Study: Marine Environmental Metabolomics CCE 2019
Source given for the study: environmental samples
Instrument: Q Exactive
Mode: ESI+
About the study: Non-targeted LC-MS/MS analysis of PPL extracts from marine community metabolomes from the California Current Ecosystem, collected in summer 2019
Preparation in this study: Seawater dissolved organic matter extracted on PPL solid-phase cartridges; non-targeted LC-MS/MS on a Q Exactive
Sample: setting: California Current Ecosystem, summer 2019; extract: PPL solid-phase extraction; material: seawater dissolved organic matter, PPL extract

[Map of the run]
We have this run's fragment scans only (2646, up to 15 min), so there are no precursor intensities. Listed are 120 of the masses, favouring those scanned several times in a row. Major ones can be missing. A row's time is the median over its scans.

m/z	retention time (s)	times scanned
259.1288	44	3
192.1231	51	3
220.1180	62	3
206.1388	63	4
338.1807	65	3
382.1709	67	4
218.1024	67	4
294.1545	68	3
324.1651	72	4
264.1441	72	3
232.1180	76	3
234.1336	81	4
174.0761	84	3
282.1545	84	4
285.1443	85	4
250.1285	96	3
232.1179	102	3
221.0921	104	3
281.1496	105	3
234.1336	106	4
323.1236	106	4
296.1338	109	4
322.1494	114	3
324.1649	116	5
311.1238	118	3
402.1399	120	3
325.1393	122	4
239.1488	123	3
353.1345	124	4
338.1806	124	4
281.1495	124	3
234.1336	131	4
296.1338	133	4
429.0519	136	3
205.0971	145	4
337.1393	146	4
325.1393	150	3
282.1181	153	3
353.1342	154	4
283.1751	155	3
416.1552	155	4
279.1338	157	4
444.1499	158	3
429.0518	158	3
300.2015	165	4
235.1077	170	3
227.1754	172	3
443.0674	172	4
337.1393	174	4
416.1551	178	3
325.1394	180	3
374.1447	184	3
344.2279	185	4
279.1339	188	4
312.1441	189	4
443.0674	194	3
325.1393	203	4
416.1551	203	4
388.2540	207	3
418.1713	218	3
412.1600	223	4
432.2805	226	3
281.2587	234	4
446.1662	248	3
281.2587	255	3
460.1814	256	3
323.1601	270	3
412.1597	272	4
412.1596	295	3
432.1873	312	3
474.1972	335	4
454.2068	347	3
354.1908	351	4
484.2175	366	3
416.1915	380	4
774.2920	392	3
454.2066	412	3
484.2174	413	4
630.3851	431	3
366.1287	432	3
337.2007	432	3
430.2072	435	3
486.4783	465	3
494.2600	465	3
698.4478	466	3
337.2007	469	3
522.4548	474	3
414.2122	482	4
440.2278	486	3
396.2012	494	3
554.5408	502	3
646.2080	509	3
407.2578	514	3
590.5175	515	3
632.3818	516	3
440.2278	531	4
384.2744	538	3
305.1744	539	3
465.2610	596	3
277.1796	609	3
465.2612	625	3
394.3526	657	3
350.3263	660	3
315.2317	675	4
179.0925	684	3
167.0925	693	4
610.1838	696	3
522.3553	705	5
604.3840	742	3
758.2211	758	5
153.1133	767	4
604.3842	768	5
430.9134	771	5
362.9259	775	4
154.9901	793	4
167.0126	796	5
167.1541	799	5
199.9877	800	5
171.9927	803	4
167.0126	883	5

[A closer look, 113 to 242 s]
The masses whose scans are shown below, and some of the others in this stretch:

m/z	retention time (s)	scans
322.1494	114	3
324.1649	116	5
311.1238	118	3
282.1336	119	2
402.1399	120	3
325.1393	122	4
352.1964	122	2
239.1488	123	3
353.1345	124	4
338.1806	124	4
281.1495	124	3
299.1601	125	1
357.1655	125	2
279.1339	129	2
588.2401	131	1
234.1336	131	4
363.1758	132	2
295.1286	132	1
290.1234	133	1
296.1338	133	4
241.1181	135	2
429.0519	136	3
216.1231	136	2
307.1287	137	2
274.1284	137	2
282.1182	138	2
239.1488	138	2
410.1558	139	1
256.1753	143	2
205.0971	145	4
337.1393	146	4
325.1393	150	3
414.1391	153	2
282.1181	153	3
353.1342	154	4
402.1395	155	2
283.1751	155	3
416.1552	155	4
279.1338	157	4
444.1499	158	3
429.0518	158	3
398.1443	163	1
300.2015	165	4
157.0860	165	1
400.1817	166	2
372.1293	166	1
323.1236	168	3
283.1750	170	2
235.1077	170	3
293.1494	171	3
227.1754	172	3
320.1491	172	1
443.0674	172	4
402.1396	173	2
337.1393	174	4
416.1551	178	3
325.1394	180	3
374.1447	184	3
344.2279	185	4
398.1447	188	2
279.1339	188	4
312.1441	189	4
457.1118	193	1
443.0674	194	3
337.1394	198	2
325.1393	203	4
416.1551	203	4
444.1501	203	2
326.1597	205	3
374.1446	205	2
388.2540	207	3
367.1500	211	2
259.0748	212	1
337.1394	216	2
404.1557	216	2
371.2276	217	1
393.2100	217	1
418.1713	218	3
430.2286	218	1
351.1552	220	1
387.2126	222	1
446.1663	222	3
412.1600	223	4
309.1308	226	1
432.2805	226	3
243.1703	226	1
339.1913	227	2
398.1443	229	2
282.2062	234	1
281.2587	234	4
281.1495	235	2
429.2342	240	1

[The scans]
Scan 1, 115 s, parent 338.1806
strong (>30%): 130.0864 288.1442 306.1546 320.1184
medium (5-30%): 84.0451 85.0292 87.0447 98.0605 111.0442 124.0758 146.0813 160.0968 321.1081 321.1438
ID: Likely formula C14H27NO8 ([M+H]+, ion C14H28NO8+). Estimated probability 0.95.
Peaks:
  306.1546: C13H24NO7+ (loss of CH4O)
  288.1442: C13H22NO6+
  160.0968: C7H14NO3+
  146.0813: C6H12NO3+
  130.0864: C6H12NO2+
  124.0758: C7H10NO+
  111.0442: C6H7O2+
  98.0605: C5H8NO+
  87.0447: C4H7O2+
  85.0292: C4H5O2+
  84.0451: C4H6NO+

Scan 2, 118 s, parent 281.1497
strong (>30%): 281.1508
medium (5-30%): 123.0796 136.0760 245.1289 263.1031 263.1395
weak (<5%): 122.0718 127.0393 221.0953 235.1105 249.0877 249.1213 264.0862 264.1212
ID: The ion is C14H21N2O4+. Estimated probability 1.00.
Peaks:
  281.1508: C14H21N2O4+ (precursor)
  263.1395: C14H19N2O3+ (loss of H2O)
  245.1289: C14H17N2O2+ (loss of 2 H2O)
  136.0760: C8H10NO+
  127.0393: C6H7O3+

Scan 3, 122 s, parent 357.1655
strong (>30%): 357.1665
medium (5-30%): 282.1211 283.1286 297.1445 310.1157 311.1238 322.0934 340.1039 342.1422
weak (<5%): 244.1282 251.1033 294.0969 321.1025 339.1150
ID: Best ion formula, uncertain: C16H25N2O7+. Estimated probability 0.55.
Peaks:
  357.1665: C16H25N2O7+ (precursor)
  342.1422: C15H22N2O7+•
  311.1238: C14H19N2O6+ (loss of C2H6O)
  310.1157: C14H18N2O6+•
  297.1445: C14H21N2O5+ (loss of C2H4O2)
  294.0969: C14H16NO6+
  283.1286: C13H19N2O5+ (loss of C3H6O2)
  282.1211: C13H18N2O5+•
  251.1033: C12H15N2O4+

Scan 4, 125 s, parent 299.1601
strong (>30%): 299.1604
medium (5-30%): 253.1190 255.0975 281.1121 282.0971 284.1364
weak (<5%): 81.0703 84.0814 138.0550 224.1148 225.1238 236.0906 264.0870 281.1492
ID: Likely formula C14H22N2O5 ([M+H]+, ion C14H23N2O5+). Estimated probability 0.83.
Peaks:
  299.1604: C14H23N2O5+ (precursor)
  284.1364: C13H20N2O5+•
  255.0975: C11H15N2O5+ (loss of C3H8)
  253.1190: C12H17N2O4+ (loss of C2H6O)
  225.1238: C11H17N2O3+ (loss of C3H6O2)
  138.0550: C7H8NO2+
  84.0814: C5H10N+
  81.0703: C6H9+

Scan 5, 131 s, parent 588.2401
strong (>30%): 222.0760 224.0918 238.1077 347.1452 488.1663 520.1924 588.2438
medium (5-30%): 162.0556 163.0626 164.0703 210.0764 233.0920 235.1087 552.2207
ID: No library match. No confident formula. Mass differences fit 2 H2O to 552.2207.

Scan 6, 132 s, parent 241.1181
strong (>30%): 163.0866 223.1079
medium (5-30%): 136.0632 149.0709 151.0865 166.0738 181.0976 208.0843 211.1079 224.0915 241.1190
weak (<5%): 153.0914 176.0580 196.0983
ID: Likely formula C11H16N2O4 ([M+H]+, ion C11H17N2O4+). Estimated probability 0.97.
Peaks:
  241.1190: C11H17N2O4+ (precursor)
  224.0915: C11H14NO4+ (loss of NH3)
  223.1079: C11H15N2O3+ (loss of H2O)
  211.1079: C10H15N2O3+ (loss of CH2O)
  208.0843: C10H12N2O3+•
  181.0976: C9H13N2O2+ (loss of C2H4O2)
  163.0866: C9H11N2O+ (loss of C2H6O3)
  151.0865: C8H11N2O+ (loss of C3H6O3)
  149.0709: C8H9N2O+ (loss of C3H8O3)

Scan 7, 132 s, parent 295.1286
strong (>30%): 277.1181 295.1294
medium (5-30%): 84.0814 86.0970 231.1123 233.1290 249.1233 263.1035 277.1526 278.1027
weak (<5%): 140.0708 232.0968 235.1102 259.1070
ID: The ion is C14H19N2O5+. Estimated probability 1.00.
Peaks:
  295.1294: C14H19N2O5+ (precursor)
  278.1027: C14H16NO5+ (loss of NH3)
  277.1181: C14H17N2O4+ (loss of H2O)
  263.1035: C13H15N2O4+ (loss of CH4O)
  249.1233: C13H17N2O3+ (loss of CH2O2)
  233.1290: C13H17N2O2+ (loss of CH2O3)
  232.0968: C13H14NO3+ (loss of CH5NO2)
  231.1123: C13H15N2O2+ (loss of CH2O2 + H2O)
  140.0708: C7H10NO2+
  86.0970: C5H12N+
  84.0814: C5H10N+

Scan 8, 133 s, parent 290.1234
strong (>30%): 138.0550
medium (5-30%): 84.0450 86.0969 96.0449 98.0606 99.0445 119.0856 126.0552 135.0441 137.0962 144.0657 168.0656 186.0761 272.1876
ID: The ion is C12H20NO7+. Estimated probability 0.99.
Peaks:
  186.0761: C8H12NO4+
  168.0656: C8H10NO3+
  144.0657: C6H10NO3+
  138.0550: C7H8NO2+
  137.0962: C9H13O+
  135.0441: C8H7O2+
  126.0552: C6H8NO2+
  119.0856: C9H11+
  99.0445: C5H7O2+
  98.0606: C5H8NO+
  96.0449: C5H6NO+
  86.0969: C5H12N+
  84.0450: C4H6NO+

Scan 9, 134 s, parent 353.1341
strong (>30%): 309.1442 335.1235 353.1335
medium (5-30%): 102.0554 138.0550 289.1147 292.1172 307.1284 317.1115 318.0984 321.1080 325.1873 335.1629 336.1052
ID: The ion is C16H21N2O7+. Estimated probability 0.99.
Peaks:
  353.1335: C16H21N2O7+ (precursor)
  335.1235: C16H19N2O6+ (loss of H2O)
  321.1080: C15H17N2O6+ (loss of CH4O)
  318.0984: C16H16NO6+ (loss of H2O + NH3)
  309.1442: C15H21N2O5+ (loss of CO2)
  138.0550: C7H8NO2+
  102.0554: C4H8NO2+

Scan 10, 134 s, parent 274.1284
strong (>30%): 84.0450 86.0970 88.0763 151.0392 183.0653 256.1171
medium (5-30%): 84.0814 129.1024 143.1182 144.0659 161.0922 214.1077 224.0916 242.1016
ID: The ion is C12H20NO6+. Estimated probability 0.98.
Peaks:
  224.0916: C11H14NO4+
  214.1077: C10H16NO4+ (loss of C2H4O2)
  183.0653: C9H11O4+ (loss of C3H9NO2)
  144.0659: C6H10NO3+
  88.0763: C4H10NO+
  86.0970: C5H12N+
  84.0814: C5H10N+
  84.0450: C4H6NO+

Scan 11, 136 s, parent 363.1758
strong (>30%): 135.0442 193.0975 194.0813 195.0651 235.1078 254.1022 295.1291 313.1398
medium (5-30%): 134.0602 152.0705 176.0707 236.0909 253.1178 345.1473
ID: Likely formula C15H26N2O8 ([M+H]+, ion C15H27N2O8+). Estimated probability 0.96.
Candidates for C15H26N2O8 [M+H]+, with the chance of each:
  COC(=O)C1(OC)CC(O)C(NC(C)=O)C(C(NC(C)=O)C(C)O)O1 (in silico): 0.14
  none of these: 0.86
Peaks:
  313.1398: C14H21N2O6+
  295.1291: C14H19N2O5+
  254.1022: C12H16NO5+
  235.1078: C12H15N2O3+
  195.0651: C10H11O4+
  194.0813: C10H12NO3+
  193.0975: C10H13N2O2+
  176.0707: C10H10NO2+
  152.0705: C8H10NO2+
  135.0442: C8H7O2+
  134.0602: C8H8NO+

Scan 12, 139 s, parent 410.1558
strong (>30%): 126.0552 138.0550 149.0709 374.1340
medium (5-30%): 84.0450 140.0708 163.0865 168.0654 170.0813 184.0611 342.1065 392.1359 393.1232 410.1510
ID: Best ion formula, uncertain: C18H24N3O8+. Estimated probability 0.70.
Peaks:
  342.1065: C14H18N2O8+•
  184.0611: C8H10NO4+
  170.0813: C8H12NO3+
  168.0654: C8H10NO3+
  163.0865: C9H11N2O+
  149.0709: C8H9N2O+
  140.0708: C7H10NO2+
  138.0550: C7H8NO2+
  126.0552: C6H8NO2+
  84.0450: C4H6NO+

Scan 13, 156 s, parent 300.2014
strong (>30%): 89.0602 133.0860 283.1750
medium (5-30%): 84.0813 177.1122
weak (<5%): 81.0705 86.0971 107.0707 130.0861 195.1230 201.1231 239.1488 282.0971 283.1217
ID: C12H26O7, seen as [M+NH4]+; assigned to Hexaethylene glycol, OCCOCCOCCOCCOCCOCCO. Estimated probability 0.94. Class: Organooxygen compounds.
Candidates for C12H26O7 [M+NH4]+, with the chance of each:
  Hexaethylene glycol, OCCOCCOCCOCCOCCOCCO: 0.94
  none of these: 0.06
Peaks:
  283.1750: C12H27O7+ (loss of NH3)
  133.0860: C6H13O3+ (piece *CCOCCOCCO)
  89.0602: C4H9O2+ (piece *CCOCCO)

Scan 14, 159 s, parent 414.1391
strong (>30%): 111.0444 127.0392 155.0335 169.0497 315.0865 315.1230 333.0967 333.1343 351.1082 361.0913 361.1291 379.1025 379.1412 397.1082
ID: The ion is C18H24NO10+. Estimated probability 0.99.
Peaks:
  379.1025: C18H19O9+ (loss of H2O + NH3)
  351.1082: C17H19O8+ (loss of CH5NO2)
  333.0967: C17H17O7+
  315.0865: C17H15O6+
  169.0497: C8H9O4+
  155.0335: C7H7O4+
  127.0392: C6H7O3+
  111.0444: C6H7O2+

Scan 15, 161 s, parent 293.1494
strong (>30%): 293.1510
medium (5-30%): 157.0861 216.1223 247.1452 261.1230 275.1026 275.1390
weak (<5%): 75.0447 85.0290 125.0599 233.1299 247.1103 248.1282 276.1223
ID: The ion is C15H21N2O4+. Estimated probability 1.00.
Peaks:
  293.1510: C15H21N2O4+ (precursor)
  275.1390: C15H19N2O3+ (loss of H2O)
  261.1230: C14H17N2O3+ (loss of CH4O)
  248.1282: C14H18NO3+ (loss of CH3NO)
  247.1452: C14H19N2O2+ (loss of CH2O2)
  233.1299: C13H17N2O2+ (loss of C2H4O2)
  157.0861: C8H13O3+
  125.0599: C7H9O2+
  85.0290: C4H5O2+
  75.0447: C3H7O2+

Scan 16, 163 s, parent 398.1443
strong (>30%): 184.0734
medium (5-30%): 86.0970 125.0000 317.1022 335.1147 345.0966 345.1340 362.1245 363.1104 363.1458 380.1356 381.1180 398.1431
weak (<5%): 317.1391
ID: Level 4: C18H24NO9+.
Peaks:
  398.1431: C18H24NO9+ (precursor)
  381.1180: C18H21O9+ (loss of NH3)
  380.1356: C18H22NO8+ (loss of H2O)
  362.1245: C18H20NO7+ (loss of 2 H2O)
  345.0966: C18H17O7+ (loss of 2 H2O + NH3)
  317.1022: C17H17O6+

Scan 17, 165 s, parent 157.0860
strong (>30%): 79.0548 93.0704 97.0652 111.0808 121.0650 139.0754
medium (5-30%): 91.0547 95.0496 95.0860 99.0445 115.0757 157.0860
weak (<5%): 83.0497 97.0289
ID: The ion is C8H13O3+. Estimated probability 1.00.
Peaks:
  157.0860: C8H13O3+ (precursor)
  139.0754: C8H11O2+ (loss of H2O)
  121.0650: C8H9O+ (loss of 2 H2O)
  115.0757: C6H11O2+ (loss of C2H2O)
  111.0808: C7H11O+ (loss of CH2O2)
  99.0445: C5H7O2+ (loss of C3H6O)
  97.0652: C6H9O+ (loss of C2H4O2)
  95.0860: C7H11+ (loss of CH2O3)
  95.0496: C6H7O+ (loss of C2H6O2)
  93.0704: C7H9+ (loss of CH2O2 + H2O)
  91.0547: C7H7+
  79.0548: C6H7+ (loss of C2H6O3)

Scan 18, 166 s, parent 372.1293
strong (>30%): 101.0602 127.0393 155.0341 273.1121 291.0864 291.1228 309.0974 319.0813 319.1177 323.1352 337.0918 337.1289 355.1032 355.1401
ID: The ion is C16H22NO9+. Estimated probability 0.99.
Peaks:
  355.1032: C16H19O9+ (loss of NH3)
  337.0918: C16H17O8+ (loss of H2O + NH3)
  319.0813: C16H15O7+ (loss of 2 H2O + NH3)
  309.0974: C15H17O7+ (loss of CH5NO2)
  291.0864: C15H15O6+
  155.0341: C7H7O4+
  127.0393: C6H7O3+
  101.0602: C5H9O2+

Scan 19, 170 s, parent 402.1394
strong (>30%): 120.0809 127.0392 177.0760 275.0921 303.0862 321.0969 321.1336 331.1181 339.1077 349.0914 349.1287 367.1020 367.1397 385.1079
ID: The ion is C17H24NO10+. Estimated probability 0.99.
Peaks:
  367.1020: C17H19O9+ (loss of H2O + NH3)
  339.1077: C16H19O8+ (loss of CH5NO2)
  321.0969: C16H17O7+
  303.0862: C16H15O6+
  275.0921: C15H15O5+
  177.0760: C7H13O5+
  127.0392: C6H7O3+

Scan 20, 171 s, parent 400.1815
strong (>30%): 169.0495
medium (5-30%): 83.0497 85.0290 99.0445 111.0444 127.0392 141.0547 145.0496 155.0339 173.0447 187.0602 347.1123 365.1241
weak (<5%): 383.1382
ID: Likely formula C15H26O11 ([M+NH4]+, ion C15H30NO11+). Estimated probability 0.96. Class: Organooxygen compounds.
Peaks:
  187.0602: C8H11O5+
  173.0447: C7H9O5+
  169.0495: C8H9O4+
  155.0339: C7H7O4+
  145.0496: C6H9O4+
  141.0547: C7H9O3+
  127.0392: C6H7O3+
  111.0444: C6H7O2+
  99.0445: C5H7O2+
  85.0290: C4H5O2+
  83.0497: C5H7O+

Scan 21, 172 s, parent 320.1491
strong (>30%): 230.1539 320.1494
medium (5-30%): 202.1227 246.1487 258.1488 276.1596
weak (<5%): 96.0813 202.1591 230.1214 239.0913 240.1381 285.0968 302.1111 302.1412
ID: Likely formula C17H21NO5 ([M+H]+, ion C17H22NO5+). Estimated probability 0.88.
Peaks:
  320.1494: C17H22NO5+ (precursor)
  276.1596: C16H22NO3+ (loss of CO2)
  258.1488: C16H20NO2+ (loss of CH2O3)
  246.1487: C15H20NO2+ (loss of C2H2O3)
  240.1381: C16H18NO+ (loss of CH4O4)
  239.0913: C12H15O5+ (loss of C5H7N)
  230.1539: C15H20NO+ (loss of C2H2O4)
  202.1591: C14H20N+
  202.1227: C13H16NO+
  96.0813: C6H10N+

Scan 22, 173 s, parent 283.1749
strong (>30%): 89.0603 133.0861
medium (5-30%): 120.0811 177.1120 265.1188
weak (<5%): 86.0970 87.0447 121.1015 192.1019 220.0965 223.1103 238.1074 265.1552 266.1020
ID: This mass peaks at the same time as that of scan 13, and together they fit one molecule, C12H26O7, as [M+NH4]+ there and [M+H]+ here. Likely Hexaethylene glycol, OCCOCCOCCOCCOCCOCCO (C12H26O7, [M+H]+). Estimated probability 0.82.
Candidates for C12H26O7 [M+H]+, with the chance of each:
  Hexaethylene glycol, OCCOCCOCCOCCOCCOCCO: 0.82
  none of these: 0.18
Peaks:
  177.1120: C8H17O4+ (piece *CCOCCOCCOCCO)
  133.0861: C6H13O3+ (piece *CCOCCOCCO)
  89.0603: C4H9O2+ (piece *CCOCCO)

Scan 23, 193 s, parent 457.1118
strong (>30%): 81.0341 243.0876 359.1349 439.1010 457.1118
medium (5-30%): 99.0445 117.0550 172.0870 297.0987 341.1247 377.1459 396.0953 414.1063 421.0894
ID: Formula C17H21N4O9P, ion [M+H]+. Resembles flavin mononucleotide (Cc1cc2nc3c(=O)[nH]c(=O)nc-3n(CC(O)C(O)C(O)COP(=O)(O)O)c2cc1C) but not peak for peak; possibly an isomer.
Peaks:
  457.1118: C17H22N4O9P+ (precursor)
  439.1010: C17H20N4O8P+ (loss of H2O)
  414.1063: C16H21N3O8P+ (loss of HNCO)
  396.0953: C16H19N3O7P+ (loss of CH3NO2)
  377.1459: C17H21N4O6+ (loss of HPO3)
  359.1349: C17H19N4O5+ (loss of H3PO4)
  172.0870: C10H10N3+
  117.0550: C5H9O3+
  99.0445: C5H7O2+
  81.0341: C5H5O+

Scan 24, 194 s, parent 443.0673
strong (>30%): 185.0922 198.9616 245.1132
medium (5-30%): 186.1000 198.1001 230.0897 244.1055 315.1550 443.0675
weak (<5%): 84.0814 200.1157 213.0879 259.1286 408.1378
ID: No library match. Candidate ion formulas, none certain: C18H20ClN2O7S+, score 0.14.

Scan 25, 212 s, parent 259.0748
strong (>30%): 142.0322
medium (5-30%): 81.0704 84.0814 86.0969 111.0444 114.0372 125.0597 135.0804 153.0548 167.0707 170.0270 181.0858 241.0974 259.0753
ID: Likely formula C10H14N2O4S ([M+H]+, ion C10H15N2O4S+). Estimated probability 0.93.
Peaks:
  259.0753: C10H15N2O4S+ (precursor)
  181.0858: C10H13O3+ (loss of H2N2OS)
  170.0270: C7H8NO2S+ (loss of C3H7NO2)
  167.0707: C9H11O3+ (loss of CH4N2OS)
  153.0548: C8H9O3+
  142.0322: C6H8NOS+
  135.0804: C9H11O+
  125.0597: C7H9O2+
  114.0372: C5H8NS+
  111.0444: C6H7O2+
  86.0969: C5H12N+
  84.0814: C5H10N+
  81.0704: C6H9+

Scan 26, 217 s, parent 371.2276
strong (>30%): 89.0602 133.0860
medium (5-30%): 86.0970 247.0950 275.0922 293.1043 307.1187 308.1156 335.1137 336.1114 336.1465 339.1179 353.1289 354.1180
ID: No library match. No confident formula. Fragments with one fitting formula: 133.0860 C6H13O3+, 89.0602 C4H9O2+, 86.0970 C5H12N+.

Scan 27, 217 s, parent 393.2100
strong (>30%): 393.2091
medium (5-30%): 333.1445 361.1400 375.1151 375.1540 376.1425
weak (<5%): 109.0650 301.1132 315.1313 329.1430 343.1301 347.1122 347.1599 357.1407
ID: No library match. No confident formula. Fragments with one fitting formula: 109.0650 C7H9O+.

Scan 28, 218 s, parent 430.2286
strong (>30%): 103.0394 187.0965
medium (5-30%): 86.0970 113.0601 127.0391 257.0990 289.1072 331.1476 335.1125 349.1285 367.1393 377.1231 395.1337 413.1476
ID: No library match. Candidate ion formulas, none certain: C17H36NO11+, score 0.32. Fragments with one fitting formula: 127.0391 C6H7O3+, 113.0601 C6H9O2+, 103.0394 C4H7O3+, 86.0970 C5H12N+.

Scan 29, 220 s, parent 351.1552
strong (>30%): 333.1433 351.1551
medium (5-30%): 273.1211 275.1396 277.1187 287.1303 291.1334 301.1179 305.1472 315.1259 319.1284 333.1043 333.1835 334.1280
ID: Best ion formula, uncertain: C17H23N2O6+. A better scan would help confirm this.

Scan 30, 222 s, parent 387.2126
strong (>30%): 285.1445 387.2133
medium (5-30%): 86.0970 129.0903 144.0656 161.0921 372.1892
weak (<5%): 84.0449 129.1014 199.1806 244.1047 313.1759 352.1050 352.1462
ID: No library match. Candidate ion formulas, none certain: C18H31N2O7+, score 0.45. Fragments with one fitting formula: 161.0921 C6H13N2O3+, 144.0656 C6H10NO3+, 86.0970 C5H12N+, 84.0449 C4H6NO+.

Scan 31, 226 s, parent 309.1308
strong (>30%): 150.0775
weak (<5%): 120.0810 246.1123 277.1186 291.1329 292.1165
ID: Likely formula C12H16N6O4 ([M+H]+, ion C12H17N6O4+). Estimated probability 0.97. Class: Purine nucleosides.
Candidates for C12H16N6O4 [M+H]+, with the chance of each:
  CNC(=O)C1OC(n2cnc3c(NC)ncnc32)C(O)C1O: 0.27
  none of these: 0.73
Peaks:
  150.0775: C6H8N5+
  120.0810: C8H10N+

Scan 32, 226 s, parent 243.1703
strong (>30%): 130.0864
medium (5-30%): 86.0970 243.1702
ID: Likely formula C12H22N2O3 ([M+H]+, ion C12H23N2O3+). Estimated probability 0.94.
Peaks:
  243.1702: C12H23N2O3+ (precursor)
  130.0864: C6H12NO2+
  86.0970: C5H12N+

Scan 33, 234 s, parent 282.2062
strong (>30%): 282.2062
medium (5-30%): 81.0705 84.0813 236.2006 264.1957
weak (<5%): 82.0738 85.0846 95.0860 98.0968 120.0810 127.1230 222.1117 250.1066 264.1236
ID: The ion is C16H28NO3+. Estimated probability 0.99.
Peaks:
  282.2062: C16H28NO3+ (precursor)
  264.1957: C16H26NO2+ (loss of H2O)
  236.2006: C15H26NO+ (loss of CH2O2)
  120.0810: C8H10N+
  98.0968: C6H12N+
  95.0860: C7H11+
  84.0813: C5H10N+
  81.0705: C6H9+

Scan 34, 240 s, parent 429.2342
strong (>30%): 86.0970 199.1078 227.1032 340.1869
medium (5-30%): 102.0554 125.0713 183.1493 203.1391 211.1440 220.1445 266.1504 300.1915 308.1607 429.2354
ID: Best ion formula, uncertain: C19H33N4O7+. Estimated probability 0.87.
Peaks:
  429.2354: C19H33N4O7+ (precursor)
  340.1869: C16H26N3O5+ (loss of C3H7NO2)
  308.1607: C15H22N3O4+
  300.1915: C14H26N3O4+
  266.1504: C13H20N3O3+
  227.1032: C10H15N2O4+
  220.1445: C12H18N3O+
  211.1440: C11H19N2O2+
  203.1391: C9H19N2O3+
  199.1078: C9H15N2O3+
  183.1493: C10H19N2O+
  125.0713: C6H9N2O+
  102.0554: C4H8NO2+
  86.0970: C5H12N+

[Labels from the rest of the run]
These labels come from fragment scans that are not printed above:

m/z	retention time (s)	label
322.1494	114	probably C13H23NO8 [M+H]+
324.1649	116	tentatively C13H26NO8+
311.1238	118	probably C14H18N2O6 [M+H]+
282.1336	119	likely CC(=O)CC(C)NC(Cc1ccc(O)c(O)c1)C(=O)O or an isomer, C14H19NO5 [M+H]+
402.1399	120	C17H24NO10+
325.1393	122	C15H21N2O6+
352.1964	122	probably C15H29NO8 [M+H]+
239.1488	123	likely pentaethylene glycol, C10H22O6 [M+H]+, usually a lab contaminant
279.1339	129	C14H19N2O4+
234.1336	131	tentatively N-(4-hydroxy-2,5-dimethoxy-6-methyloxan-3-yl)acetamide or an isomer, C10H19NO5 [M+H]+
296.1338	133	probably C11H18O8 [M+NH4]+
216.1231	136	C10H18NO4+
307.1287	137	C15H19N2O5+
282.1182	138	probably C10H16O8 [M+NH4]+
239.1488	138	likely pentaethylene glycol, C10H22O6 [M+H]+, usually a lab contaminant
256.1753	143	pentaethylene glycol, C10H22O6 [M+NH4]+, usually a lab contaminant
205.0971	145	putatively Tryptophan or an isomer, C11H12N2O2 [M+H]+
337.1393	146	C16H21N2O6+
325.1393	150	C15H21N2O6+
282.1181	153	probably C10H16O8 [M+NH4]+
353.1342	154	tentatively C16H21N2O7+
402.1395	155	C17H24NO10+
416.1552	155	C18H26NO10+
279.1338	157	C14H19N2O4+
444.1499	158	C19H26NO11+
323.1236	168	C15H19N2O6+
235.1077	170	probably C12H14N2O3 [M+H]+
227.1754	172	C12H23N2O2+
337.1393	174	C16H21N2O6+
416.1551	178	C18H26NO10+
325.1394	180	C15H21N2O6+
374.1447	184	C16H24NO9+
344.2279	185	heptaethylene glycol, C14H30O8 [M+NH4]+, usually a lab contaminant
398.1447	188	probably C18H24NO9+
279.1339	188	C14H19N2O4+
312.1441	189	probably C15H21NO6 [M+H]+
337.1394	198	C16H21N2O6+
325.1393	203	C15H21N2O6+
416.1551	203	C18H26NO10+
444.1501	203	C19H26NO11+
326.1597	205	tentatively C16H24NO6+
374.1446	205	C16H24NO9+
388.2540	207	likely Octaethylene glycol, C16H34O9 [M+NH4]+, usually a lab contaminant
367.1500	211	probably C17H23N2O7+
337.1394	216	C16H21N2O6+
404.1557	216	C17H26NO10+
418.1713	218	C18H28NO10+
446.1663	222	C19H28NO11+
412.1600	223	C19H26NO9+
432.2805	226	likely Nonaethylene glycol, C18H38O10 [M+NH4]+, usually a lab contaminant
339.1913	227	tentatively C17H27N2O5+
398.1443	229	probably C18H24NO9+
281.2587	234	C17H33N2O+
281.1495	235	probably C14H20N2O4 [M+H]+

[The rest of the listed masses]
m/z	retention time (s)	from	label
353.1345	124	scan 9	C16H21N2O7+
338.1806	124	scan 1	probably C14H27NO8 [M+H]+
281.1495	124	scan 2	C14H21N2O4+
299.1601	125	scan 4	probably C14H22N2O5 [M+H]+
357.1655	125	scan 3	tentatively C16H25N2O7+
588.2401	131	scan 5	no label
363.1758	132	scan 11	probably C15H26N2O8 [M+H]+
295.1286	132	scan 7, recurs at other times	C14H19N2O5+ (perhaps background, or a peak's tail)
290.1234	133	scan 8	C12H20NO7+
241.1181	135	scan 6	probably C11H16N2O4 [M+H]+
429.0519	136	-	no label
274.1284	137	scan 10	C12H20NO6+
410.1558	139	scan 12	tentatively C18H24N3O8+
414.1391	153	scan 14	C18H24NO10+
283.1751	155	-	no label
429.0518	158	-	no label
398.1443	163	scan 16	C18H24NO9+
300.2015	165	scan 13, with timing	probably [M+NH4]+ of the molecule that gives 283.1750 (likely Hexaethylene glycol), usually a lab contaminant
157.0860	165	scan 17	C8H13O3+
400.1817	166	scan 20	probably C15H26O11 [M+NH4]+
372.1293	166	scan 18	C16H22NO9+
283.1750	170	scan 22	likely Hexaethylene glycol, C12H26O7 [M+H]+, usually a lab contaminant
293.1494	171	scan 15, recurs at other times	C15H21N2O4+ (perhaps background, or a peak's tail)
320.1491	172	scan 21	probably C17H21NO5 [M+H]+
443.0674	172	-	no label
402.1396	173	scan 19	C17H24NO10+
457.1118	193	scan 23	tentatively flavin mononucleotide or an isomer, C17H21N4O9P [M+H]+
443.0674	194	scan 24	no label
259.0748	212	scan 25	probably C10H14N2O4S [M+H]+
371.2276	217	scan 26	no label
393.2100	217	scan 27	no label
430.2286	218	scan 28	no label
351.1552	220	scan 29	tentatively C17H23N2O6+
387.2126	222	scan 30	no label
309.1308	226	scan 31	probably C12H16N6O4 [M+H]+
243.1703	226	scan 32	probably C12H22N2O3 [M+H]+
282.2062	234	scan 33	C16H28NO3+
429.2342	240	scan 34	tentatively C19H33N4O7+

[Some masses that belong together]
- At 170 s, 2 masses probably come from one molecule, likely Hexaethylene glycol (C12H26O7), usually a lab contaminant: 283.1750 [M+H]+ and 300.2015 [M+NH4]+.